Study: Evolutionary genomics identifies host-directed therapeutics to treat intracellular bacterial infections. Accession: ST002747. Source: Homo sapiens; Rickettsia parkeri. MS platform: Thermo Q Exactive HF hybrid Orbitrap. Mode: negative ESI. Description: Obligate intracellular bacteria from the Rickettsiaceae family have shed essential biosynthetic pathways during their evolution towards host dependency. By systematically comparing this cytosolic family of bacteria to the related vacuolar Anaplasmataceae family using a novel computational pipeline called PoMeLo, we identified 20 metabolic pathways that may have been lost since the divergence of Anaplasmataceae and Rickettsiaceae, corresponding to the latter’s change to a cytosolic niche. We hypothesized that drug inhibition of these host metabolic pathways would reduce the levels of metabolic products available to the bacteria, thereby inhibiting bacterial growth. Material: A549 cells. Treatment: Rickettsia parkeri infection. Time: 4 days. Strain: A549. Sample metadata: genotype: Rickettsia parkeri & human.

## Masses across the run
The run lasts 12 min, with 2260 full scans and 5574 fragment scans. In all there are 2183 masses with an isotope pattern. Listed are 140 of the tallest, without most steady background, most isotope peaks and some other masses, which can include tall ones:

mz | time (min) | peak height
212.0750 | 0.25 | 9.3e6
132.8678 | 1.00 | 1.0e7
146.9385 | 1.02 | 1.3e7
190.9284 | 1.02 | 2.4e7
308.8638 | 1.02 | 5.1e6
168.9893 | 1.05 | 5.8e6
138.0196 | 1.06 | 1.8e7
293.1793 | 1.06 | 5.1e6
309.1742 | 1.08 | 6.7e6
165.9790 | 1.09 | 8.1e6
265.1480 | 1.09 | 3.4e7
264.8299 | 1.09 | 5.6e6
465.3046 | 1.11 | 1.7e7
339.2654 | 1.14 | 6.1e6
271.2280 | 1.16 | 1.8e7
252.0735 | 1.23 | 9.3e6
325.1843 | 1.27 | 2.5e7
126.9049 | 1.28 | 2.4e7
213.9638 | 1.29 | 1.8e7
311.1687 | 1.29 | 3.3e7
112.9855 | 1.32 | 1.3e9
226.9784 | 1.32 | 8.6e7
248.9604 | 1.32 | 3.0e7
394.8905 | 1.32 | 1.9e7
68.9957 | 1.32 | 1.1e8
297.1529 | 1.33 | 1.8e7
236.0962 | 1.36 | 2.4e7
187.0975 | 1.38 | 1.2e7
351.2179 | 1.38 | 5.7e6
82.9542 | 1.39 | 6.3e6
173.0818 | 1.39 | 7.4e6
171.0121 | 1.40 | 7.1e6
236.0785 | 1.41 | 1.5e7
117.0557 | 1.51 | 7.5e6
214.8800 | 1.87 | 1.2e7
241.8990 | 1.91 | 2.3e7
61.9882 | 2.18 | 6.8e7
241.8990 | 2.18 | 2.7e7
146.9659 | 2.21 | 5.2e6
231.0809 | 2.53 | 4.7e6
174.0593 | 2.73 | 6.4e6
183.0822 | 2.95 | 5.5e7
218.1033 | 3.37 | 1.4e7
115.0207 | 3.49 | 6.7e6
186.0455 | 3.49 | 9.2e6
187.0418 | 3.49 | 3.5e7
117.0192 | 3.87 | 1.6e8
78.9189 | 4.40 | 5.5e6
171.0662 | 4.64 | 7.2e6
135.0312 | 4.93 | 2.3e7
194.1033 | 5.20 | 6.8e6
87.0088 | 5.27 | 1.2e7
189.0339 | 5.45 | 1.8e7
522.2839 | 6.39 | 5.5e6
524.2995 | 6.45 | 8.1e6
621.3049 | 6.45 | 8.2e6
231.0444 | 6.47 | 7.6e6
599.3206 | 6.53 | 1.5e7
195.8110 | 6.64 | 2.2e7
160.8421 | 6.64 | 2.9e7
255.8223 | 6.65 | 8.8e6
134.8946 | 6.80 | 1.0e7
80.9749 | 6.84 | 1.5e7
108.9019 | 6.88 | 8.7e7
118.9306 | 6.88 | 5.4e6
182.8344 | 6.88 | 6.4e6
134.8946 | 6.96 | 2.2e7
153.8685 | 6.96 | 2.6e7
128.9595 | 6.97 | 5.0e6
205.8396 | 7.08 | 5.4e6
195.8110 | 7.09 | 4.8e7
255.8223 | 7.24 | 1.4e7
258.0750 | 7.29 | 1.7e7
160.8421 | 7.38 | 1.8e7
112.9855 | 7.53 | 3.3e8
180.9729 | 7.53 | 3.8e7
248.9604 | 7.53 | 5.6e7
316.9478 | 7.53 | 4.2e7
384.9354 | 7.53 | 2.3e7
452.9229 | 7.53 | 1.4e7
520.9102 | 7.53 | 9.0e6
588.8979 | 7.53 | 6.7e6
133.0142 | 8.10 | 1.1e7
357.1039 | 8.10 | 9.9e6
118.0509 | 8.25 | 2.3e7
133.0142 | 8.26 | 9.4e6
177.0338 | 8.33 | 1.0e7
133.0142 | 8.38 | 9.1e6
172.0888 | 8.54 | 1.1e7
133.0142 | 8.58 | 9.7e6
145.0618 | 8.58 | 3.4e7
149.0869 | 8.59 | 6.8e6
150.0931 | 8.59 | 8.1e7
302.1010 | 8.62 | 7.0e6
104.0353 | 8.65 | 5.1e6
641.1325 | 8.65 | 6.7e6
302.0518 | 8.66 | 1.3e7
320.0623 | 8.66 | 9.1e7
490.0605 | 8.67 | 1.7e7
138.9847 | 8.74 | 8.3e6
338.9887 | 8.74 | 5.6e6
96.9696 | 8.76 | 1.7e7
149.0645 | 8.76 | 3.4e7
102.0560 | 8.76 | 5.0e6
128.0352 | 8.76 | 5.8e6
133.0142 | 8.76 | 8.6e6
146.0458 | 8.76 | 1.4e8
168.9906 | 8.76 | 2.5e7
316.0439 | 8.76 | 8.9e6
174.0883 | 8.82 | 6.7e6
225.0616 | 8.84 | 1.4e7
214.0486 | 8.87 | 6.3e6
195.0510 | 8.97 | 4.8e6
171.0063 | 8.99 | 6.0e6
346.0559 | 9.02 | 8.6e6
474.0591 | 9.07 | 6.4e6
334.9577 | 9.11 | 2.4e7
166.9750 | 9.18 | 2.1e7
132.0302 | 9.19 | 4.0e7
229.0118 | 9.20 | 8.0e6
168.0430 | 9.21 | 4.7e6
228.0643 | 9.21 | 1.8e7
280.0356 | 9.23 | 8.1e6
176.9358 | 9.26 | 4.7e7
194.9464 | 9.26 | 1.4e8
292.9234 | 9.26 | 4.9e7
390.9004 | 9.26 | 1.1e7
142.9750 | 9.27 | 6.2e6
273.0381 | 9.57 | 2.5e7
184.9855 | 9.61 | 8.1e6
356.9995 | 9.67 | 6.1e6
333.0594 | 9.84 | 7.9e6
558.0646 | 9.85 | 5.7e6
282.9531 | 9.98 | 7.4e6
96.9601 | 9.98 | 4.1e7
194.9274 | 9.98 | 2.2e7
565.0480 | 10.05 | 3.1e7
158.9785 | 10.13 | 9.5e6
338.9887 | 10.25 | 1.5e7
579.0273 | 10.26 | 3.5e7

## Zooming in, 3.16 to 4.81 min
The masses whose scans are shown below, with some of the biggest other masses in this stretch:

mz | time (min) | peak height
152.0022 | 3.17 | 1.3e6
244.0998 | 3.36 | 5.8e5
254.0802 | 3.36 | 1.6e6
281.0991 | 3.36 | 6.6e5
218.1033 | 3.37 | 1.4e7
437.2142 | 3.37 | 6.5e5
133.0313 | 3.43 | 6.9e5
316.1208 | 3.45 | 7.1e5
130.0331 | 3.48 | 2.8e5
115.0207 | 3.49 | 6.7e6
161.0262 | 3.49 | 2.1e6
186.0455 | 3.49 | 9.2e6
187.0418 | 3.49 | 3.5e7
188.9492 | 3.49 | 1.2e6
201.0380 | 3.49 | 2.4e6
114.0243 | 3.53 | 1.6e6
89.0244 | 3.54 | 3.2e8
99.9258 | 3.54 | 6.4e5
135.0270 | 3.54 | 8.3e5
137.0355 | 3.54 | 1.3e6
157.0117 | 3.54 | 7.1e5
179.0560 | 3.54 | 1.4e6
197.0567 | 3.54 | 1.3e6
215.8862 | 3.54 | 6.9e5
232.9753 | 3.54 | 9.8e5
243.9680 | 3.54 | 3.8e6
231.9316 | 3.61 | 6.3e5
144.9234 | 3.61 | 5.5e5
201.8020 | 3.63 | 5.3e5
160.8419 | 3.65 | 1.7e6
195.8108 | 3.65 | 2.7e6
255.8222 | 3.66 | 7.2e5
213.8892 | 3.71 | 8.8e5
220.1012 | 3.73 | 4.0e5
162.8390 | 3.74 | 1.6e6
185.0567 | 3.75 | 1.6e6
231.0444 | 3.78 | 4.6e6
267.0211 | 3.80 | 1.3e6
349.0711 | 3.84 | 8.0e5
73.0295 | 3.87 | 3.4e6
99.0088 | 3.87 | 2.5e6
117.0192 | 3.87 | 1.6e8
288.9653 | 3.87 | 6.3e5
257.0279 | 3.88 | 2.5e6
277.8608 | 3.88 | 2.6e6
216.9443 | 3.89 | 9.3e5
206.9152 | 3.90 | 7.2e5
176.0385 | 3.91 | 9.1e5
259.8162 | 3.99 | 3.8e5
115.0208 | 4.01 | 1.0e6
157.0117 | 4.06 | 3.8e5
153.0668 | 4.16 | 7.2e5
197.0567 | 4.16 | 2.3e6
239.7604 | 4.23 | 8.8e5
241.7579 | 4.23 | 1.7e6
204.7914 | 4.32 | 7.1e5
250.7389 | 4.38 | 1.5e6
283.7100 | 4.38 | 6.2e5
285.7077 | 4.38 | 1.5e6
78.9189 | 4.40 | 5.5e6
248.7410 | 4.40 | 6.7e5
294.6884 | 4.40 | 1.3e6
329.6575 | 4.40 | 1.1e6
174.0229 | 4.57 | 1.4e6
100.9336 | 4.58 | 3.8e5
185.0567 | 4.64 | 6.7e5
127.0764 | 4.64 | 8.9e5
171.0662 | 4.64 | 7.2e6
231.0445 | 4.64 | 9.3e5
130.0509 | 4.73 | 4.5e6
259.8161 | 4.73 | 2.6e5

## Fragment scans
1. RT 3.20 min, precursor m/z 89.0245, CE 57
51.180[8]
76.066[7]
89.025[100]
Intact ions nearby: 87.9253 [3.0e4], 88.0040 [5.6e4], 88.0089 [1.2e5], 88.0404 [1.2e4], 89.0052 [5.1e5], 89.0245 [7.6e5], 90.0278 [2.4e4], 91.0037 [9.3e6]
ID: Ion formula C3H5O3-; adduct and structure open. This scan alone may not settle the call.

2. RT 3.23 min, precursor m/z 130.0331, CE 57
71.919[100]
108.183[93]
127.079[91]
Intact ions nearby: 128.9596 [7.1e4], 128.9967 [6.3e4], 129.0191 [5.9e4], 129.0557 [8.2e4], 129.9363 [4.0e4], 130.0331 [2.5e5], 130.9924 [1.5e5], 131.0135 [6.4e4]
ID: Tentative composition C5H8NOS-. May be an in-source fragment. Some main peaks are unassigned, so the spectrum may be mixed.

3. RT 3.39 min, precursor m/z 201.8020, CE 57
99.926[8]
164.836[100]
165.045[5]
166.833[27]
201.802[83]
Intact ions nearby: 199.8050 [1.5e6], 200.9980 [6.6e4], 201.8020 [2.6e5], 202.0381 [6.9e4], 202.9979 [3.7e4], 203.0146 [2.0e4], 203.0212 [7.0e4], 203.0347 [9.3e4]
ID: Likely inorganic or metal-containing ion. Confidence 0.80.

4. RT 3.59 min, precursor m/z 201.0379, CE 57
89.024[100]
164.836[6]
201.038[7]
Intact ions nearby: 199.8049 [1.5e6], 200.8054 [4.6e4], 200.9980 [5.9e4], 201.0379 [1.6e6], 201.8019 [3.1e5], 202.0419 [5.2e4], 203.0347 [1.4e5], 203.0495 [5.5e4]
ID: Tentative composition C6H10NaO6-. Another ion of the same compound would help confirm this. Confidence 0.80.
Annotated peaks:
m/z 89.024 C3H5O3-
m/z 201.038 C6H10NaO6- (precursor)

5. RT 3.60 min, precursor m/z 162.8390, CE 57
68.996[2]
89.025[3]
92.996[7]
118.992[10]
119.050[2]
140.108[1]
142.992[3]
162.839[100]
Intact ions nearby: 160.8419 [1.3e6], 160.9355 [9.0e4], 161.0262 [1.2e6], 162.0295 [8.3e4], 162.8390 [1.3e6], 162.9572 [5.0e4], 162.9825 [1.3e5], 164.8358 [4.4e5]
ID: No formula scored well. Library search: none.

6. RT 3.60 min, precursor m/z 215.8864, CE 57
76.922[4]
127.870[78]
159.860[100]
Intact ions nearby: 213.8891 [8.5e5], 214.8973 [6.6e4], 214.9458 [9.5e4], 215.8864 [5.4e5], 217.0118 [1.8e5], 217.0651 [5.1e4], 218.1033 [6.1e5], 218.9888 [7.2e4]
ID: Likely inorganic or metal-containing ion. Confidence 0.65.

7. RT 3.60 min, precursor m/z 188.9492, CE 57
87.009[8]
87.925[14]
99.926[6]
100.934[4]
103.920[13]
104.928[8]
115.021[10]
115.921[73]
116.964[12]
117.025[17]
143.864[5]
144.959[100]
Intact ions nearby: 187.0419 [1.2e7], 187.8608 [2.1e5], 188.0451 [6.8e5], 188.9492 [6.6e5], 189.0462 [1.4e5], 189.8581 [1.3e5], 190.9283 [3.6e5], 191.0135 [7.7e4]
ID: Likely inorganic or metal-containing ion. Confidence 0.80.

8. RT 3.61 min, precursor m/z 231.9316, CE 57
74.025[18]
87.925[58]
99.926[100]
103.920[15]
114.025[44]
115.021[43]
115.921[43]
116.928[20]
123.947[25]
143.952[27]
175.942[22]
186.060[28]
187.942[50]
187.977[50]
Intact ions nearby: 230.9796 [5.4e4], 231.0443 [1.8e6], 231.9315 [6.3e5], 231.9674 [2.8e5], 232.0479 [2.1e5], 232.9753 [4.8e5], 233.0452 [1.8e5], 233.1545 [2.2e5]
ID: Likely inorganic or metal-containing ion. Confidence 0.80.

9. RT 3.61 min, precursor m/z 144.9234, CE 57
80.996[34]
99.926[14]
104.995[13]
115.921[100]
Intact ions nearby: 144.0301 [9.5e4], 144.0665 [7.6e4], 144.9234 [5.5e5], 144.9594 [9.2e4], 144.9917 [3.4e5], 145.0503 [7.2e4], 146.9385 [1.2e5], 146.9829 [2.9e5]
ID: Likely inorganic or metal-containing ion. This scan alone may not settle the call. Confidence 0.78.

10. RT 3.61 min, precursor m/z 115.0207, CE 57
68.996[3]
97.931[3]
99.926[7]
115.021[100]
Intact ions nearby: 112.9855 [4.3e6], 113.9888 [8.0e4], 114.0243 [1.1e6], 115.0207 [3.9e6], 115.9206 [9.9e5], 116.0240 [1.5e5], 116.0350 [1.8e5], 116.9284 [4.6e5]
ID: Likely inorganic or metal-containing ion. Confidence 0.80.

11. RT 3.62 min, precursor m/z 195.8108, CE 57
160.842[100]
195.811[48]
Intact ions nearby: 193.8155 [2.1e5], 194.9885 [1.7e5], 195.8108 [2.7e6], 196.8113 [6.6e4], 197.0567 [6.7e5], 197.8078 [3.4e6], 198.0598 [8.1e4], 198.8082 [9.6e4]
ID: Likely inorganic or metal-containing ion. Confidence 0.80.

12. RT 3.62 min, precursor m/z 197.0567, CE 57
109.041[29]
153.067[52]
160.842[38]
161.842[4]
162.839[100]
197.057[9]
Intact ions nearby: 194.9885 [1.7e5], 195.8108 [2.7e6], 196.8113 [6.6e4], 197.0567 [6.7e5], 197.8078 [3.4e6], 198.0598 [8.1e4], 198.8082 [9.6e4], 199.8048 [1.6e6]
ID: Tentative composition C8H9N2O4-. Some main peaks are unassigned, so the spectrum may be mixed.

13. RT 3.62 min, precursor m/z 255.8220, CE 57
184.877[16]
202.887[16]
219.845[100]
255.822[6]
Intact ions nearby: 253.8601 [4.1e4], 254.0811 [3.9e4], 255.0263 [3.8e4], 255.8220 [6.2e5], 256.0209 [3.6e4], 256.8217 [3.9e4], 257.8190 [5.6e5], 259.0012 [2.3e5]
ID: Likely inorganic or metal-containing ion. Confidence 0.80.

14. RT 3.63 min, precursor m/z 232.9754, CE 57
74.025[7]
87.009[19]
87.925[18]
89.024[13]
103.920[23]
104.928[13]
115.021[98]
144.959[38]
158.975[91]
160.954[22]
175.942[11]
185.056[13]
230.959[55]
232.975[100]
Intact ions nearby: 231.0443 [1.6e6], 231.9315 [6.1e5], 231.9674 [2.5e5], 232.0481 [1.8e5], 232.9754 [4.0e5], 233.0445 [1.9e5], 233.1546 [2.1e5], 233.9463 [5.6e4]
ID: Likely inorganic or metal-containing ion. Confidence 0.80. The spectrum may be mixed.

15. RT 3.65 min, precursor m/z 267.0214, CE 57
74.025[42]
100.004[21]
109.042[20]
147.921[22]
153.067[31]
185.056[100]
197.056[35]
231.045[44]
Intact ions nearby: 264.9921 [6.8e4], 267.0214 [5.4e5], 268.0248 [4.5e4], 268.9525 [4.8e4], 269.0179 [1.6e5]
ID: Tentatively 2-[(3-acetyl-1,3-thiazolidine-4-carbonyl)amino]acetic acid, CC(=O)N1CSCC1C(=O)NCC(=O)O or a related isomer (C8H12N2O4S, [M+Cl]-). Confidence 0.51. Likely class: Carboxylic acids and derivatives. Another ion of the same compound would help confirm this.
Annotated peaks:
m/z 74.025 C2H4NO2-
m/z 100.004 C3H2NO3-
m/z 153.067 C7H9N2O2-
m/z 185.056 C7H9N2O4- loss of CH3ClS
m/z 197.056 C8H9N2O4-
m/z 231.045 C8H11N2O4S- loss of HCl

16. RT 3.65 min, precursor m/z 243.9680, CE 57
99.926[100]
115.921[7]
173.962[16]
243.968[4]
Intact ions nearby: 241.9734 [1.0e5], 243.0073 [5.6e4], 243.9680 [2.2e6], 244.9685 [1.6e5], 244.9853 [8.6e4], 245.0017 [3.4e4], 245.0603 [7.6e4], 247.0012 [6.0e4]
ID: Likely inorganic or metal-containing ion. Confidence 0.80.

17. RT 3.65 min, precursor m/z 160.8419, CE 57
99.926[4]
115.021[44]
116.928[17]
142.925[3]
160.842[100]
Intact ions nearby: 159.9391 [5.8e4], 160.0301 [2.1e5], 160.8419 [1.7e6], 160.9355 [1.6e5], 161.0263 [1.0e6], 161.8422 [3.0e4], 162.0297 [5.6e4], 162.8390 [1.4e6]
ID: Likely inorganic or metal-containing ion. Confidence 0.80.

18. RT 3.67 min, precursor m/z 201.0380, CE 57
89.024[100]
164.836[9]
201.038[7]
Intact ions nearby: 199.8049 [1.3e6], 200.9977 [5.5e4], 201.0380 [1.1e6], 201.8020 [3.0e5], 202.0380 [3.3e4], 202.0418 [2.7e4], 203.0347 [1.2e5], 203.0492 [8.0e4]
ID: Tentative composition C6H10NaO6-. Another ion of the same compound would help confirm this. Confidence 0.81.
Annotated peaks:
m/z 89.024 C3H5O3-
m/z 201.038 C6H10NaO6- (precursor)

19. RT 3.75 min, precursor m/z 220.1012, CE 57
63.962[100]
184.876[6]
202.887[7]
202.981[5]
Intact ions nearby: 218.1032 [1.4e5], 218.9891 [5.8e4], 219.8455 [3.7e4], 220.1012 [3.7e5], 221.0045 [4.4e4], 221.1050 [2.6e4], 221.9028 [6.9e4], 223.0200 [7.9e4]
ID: Tentative composition C9H18NO3S-. Confidence 0.58.

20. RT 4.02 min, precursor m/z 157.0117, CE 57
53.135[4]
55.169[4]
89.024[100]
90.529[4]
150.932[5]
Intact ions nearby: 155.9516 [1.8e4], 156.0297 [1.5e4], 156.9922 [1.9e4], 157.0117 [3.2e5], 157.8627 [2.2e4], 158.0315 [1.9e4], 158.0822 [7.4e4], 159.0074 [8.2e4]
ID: Tentative composition C4H6NaO5-. Another ion of the same compound would help confirm this. Confidence 0.52.
Annotated peaks:
m/z 89.024 C3H5O3- loss of CHNaO2

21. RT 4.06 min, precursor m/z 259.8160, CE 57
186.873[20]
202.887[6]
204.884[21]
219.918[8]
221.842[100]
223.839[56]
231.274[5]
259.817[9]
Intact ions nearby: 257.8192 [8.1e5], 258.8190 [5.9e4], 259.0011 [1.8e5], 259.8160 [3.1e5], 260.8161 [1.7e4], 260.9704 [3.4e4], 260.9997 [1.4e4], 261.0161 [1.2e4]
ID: Likely inorganic or metal-containing ion. Confidence 0.80.

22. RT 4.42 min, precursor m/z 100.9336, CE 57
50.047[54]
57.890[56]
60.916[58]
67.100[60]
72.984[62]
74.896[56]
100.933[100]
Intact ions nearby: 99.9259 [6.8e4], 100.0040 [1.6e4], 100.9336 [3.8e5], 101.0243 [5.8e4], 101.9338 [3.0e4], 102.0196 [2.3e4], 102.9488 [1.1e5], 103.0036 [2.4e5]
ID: Likely inorganic or metal-containing ion. Confidence 0.65.

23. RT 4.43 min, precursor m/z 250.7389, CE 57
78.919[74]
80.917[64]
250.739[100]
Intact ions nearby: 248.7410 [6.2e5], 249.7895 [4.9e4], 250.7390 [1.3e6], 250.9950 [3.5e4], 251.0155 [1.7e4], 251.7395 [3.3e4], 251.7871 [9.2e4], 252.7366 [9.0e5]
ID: Likely inorganic or metal-containing ion. Confidence 0.65.

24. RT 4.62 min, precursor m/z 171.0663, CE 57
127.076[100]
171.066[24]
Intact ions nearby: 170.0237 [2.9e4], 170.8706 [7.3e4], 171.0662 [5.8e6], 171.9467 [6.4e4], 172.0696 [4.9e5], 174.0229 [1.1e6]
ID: Likely formula C8H12O4 ([M-H]-, ion C8H11O4-). Confidence 0.99.
Annotated peaks:
m/z 127.076 C7H11O2- loss of CO2
m/z 171.066 C8H11O4- (precursor)

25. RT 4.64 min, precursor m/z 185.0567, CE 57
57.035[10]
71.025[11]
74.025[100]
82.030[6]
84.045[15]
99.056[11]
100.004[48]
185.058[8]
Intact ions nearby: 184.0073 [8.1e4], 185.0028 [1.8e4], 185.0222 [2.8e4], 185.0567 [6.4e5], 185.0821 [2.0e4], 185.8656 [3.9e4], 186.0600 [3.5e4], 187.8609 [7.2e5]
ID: Ion formula C7H9N2O4-; adduct and structure open. Confidence 1.00. Likely class: Carboxylic acids and derivatives. May be an in-source fragment.
Annotated peaks:
m/z 57.035 C3H5O-
m/z 71.025 C2H3N2O-
m/z 74.025 C2H4NO2-
m/z 82.030 C4H4NO-
m/z 84.045 C4H6NO-
m/z 99.056 C4H7N2O- loss of C3H2O3
m/z 100.004 C3H2NO3- loss of C4H7NO
m/z 185.058 C7H9N2O4- (precursor)

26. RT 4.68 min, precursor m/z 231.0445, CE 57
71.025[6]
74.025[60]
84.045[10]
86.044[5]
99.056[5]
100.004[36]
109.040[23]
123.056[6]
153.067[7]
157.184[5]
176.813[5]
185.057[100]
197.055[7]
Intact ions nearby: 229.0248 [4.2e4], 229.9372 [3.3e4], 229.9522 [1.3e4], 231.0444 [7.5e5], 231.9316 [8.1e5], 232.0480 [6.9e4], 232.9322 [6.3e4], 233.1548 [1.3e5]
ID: Likely formula C8H12N2O4S ([M-H]-, ion C8H11N2O4S-). Confidence 0.99. Likely class: Carboxylic acids and derivatives.
Annotated peaks:
m/z 71.025 C2H3N2O-
m/z 74.025 C2H4NO2-
m/z 84.045 C4H6NO-
m/z 99.056 C4H7N2O-
m/z 100.004 C3H2NO3-
m/z 109.040 C5H5N2O-
m/z 123.056 C6H7N2O-
m/z 153.067 C7H9N2O2- loss of CH2O2S
m/z 185.057 C7H9N2O4- loss of CH2S
Possible structures for C8H12N2O4S [M-H]- (probability):
2-[(3-acetyl-1,3-thiazolidine-4-carbonyl)amino]acetic acid, CC(=O)N1CSCC1C(=O)NCC(=O)O 0.34
something else 0.66

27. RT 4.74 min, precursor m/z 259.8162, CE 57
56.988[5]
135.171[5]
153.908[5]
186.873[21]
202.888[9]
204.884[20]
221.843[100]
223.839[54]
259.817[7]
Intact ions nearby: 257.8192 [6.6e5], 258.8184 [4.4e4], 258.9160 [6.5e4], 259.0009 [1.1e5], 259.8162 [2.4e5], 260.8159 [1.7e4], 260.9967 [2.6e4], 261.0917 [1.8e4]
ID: Likely inorganic or metal-containing ion. Confidence 0.80.

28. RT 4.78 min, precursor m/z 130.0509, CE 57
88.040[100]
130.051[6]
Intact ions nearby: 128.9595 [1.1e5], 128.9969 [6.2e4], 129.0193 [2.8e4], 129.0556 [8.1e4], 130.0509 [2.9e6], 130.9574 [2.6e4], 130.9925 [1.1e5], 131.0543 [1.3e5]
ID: Ion formula C5H8NO3-; adduct and structure open. Confidence 1.00.
Annotated peaks:
m/z 88.040 C3H6NO2- loss of C2H2O
m/z 130.051 C5H8NO3- (precursor)

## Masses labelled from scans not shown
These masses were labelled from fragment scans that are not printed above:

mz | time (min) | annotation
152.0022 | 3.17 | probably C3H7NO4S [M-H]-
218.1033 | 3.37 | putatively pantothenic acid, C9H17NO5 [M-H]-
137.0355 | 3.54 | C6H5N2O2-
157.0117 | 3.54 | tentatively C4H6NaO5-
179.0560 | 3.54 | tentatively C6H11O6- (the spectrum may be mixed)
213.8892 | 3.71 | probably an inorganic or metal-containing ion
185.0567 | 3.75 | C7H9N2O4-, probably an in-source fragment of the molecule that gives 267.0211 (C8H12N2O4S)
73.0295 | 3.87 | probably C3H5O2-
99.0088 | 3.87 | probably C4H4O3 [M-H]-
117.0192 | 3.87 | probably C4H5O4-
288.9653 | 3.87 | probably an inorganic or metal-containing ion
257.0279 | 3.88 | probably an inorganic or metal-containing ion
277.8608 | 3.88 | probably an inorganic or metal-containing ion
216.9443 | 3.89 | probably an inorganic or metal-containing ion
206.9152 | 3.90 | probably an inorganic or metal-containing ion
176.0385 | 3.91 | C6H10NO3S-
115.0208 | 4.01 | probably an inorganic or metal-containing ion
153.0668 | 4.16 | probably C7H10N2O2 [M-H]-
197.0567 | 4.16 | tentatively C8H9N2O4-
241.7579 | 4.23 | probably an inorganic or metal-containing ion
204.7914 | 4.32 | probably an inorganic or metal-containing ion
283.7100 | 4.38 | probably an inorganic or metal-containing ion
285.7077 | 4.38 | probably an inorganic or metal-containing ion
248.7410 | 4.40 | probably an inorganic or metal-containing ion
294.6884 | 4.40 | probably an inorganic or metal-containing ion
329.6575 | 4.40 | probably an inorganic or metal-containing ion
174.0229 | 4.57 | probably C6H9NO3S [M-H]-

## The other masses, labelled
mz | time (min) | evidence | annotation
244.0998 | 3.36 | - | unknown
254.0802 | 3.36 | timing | probably [M+Cl]- of the molecule that gives 218.1033 (putatively pantothenic acid)
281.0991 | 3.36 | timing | probably [M+NO3]- of the molecule that gives 218.1033 (putatively pantothenic acid)
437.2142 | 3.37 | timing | probably [2M-H]- of the molecule that gives 218.1033 (putatively pantothenic acid)
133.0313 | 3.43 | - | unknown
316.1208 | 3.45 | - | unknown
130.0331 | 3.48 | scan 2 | tentatively C5H8NOS- (the spectrum may be mixed)
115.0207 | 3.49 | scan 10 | probably an inorganic or metal-containing ion
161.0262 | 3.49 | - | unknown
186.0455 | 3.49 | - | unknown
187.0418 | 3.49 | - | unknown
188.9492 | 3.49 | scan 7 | probably an inorganic or metal-containing ion
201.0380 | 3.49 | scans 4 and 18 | tentatively C6H10NaO6-
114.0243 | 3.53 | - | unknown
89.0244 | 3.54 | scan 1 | probably C3H5O3-
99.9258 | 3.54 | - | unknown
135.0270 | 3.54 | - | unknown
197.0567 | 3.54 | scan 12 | tentatively C8H9N2O4- (the spectrum may be mixed)
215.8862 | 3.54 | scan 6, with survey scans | probably an isotope peak of 213.8892
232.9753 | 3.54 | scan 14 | probably an inorganic or metal-containing ion
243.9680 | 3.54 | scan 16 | probably an inorganic or metal-containing ion
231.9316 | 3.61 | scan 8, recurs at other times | probably an inorganic or metal-containing ion (perhaps background, or a peak's tail)
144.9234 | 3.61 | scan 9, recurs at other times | probably an inorganic or metal-containing ion (perhaps background, or a peak's tail)
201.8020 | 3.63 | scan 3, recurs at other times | probably an inorganic or metal-containing ion (perhaps background, or a peak's tail)
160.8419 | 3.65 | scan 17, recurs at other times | probably an inorganic or metal-containing ion (perhaps background, or a peak's tail)
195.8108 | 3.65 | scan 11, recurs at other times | probably an inorganic or metal-containing ion (perhaps background, or a peak's tail)
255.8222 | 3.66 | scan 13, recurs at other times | probably an inorganic or metal-containing ion (perhaps background, or a peak's tail)
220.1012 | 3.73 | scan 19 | tentatively C9H18NO3S-
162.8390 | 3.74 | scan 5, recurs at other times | unknown (perhaps background, or a peak's tail)
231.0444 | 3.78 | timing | probably [M-H]- of the molecule that gives 267.0211 (C8H12N2O4S)
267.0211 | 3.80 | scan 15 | tentatively 2-[(3-acetyl-1,3-thiazolidine-4-carbonyl)amino]acetic acid or an isomer, C8H12N2O4S [M+Cl]-
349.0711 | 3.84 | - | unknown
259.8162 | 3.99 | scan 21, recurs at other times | probably an inorganic or metal-containing ion (perhaps background, or a peak's tail)
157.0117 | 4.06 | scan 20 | tentatively C4H6NaO5-
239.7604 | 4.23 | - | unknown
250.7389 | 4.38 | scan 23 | probably an inorganic or metal-containing ion
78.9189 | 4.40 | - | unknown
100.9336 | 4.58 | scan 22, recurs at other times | probably an inorganic or metal-containing ion (perhaps background, or a peak's tail)
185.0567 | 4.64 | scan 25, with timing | C7H9N2O4-, probably an in-source fragment of the molecule that gives 231.0445 (C8H12N2O4S)
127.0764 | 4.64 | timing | probably an in-source fragment of the molecule that gives 171.0662 (C8H12O4)
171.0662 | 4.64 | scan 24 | probably C8H12O4 [M-H]-
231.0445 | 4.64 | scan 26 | probably C8H12N2O4S [M-H]-
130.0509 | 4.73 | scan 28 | C5H8NO3-
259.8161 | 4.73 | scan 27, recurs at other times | probably an inorganic or metal-containing ion (perhaps background, or a peak's tail)

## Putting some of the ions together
- At 3.37 min, 4 masses probably come from one molecule, putatively pantothenic acid (C9H17NO5): 218.1033 [M-H]-, 254.0802 [M+Cl]-, 281.0991 [M+NO3]- and 437.2142 [2M-H]-.
- At 3.80 min, 3 masses probably come from one molecule, tentatively 2-[(3-acetyl-1,3-thiazolidine-4-carbonyl)amino]acetic acid or an isomer (C8H12N2O4S): 267.0211 [M+Cl]-, 231.0444 [M-H]- and 185.0567 fragment.
- At 4.64 min, 2 masses probably come from one molecule, C8H12O4: 171.0662 [M-H]- and 127.0764 fragment.
- At 4.64 min, 2 masses probably come from one molecule, C8H12N2O4S: 231.0445 [M-H]- and 185.0567 fragment.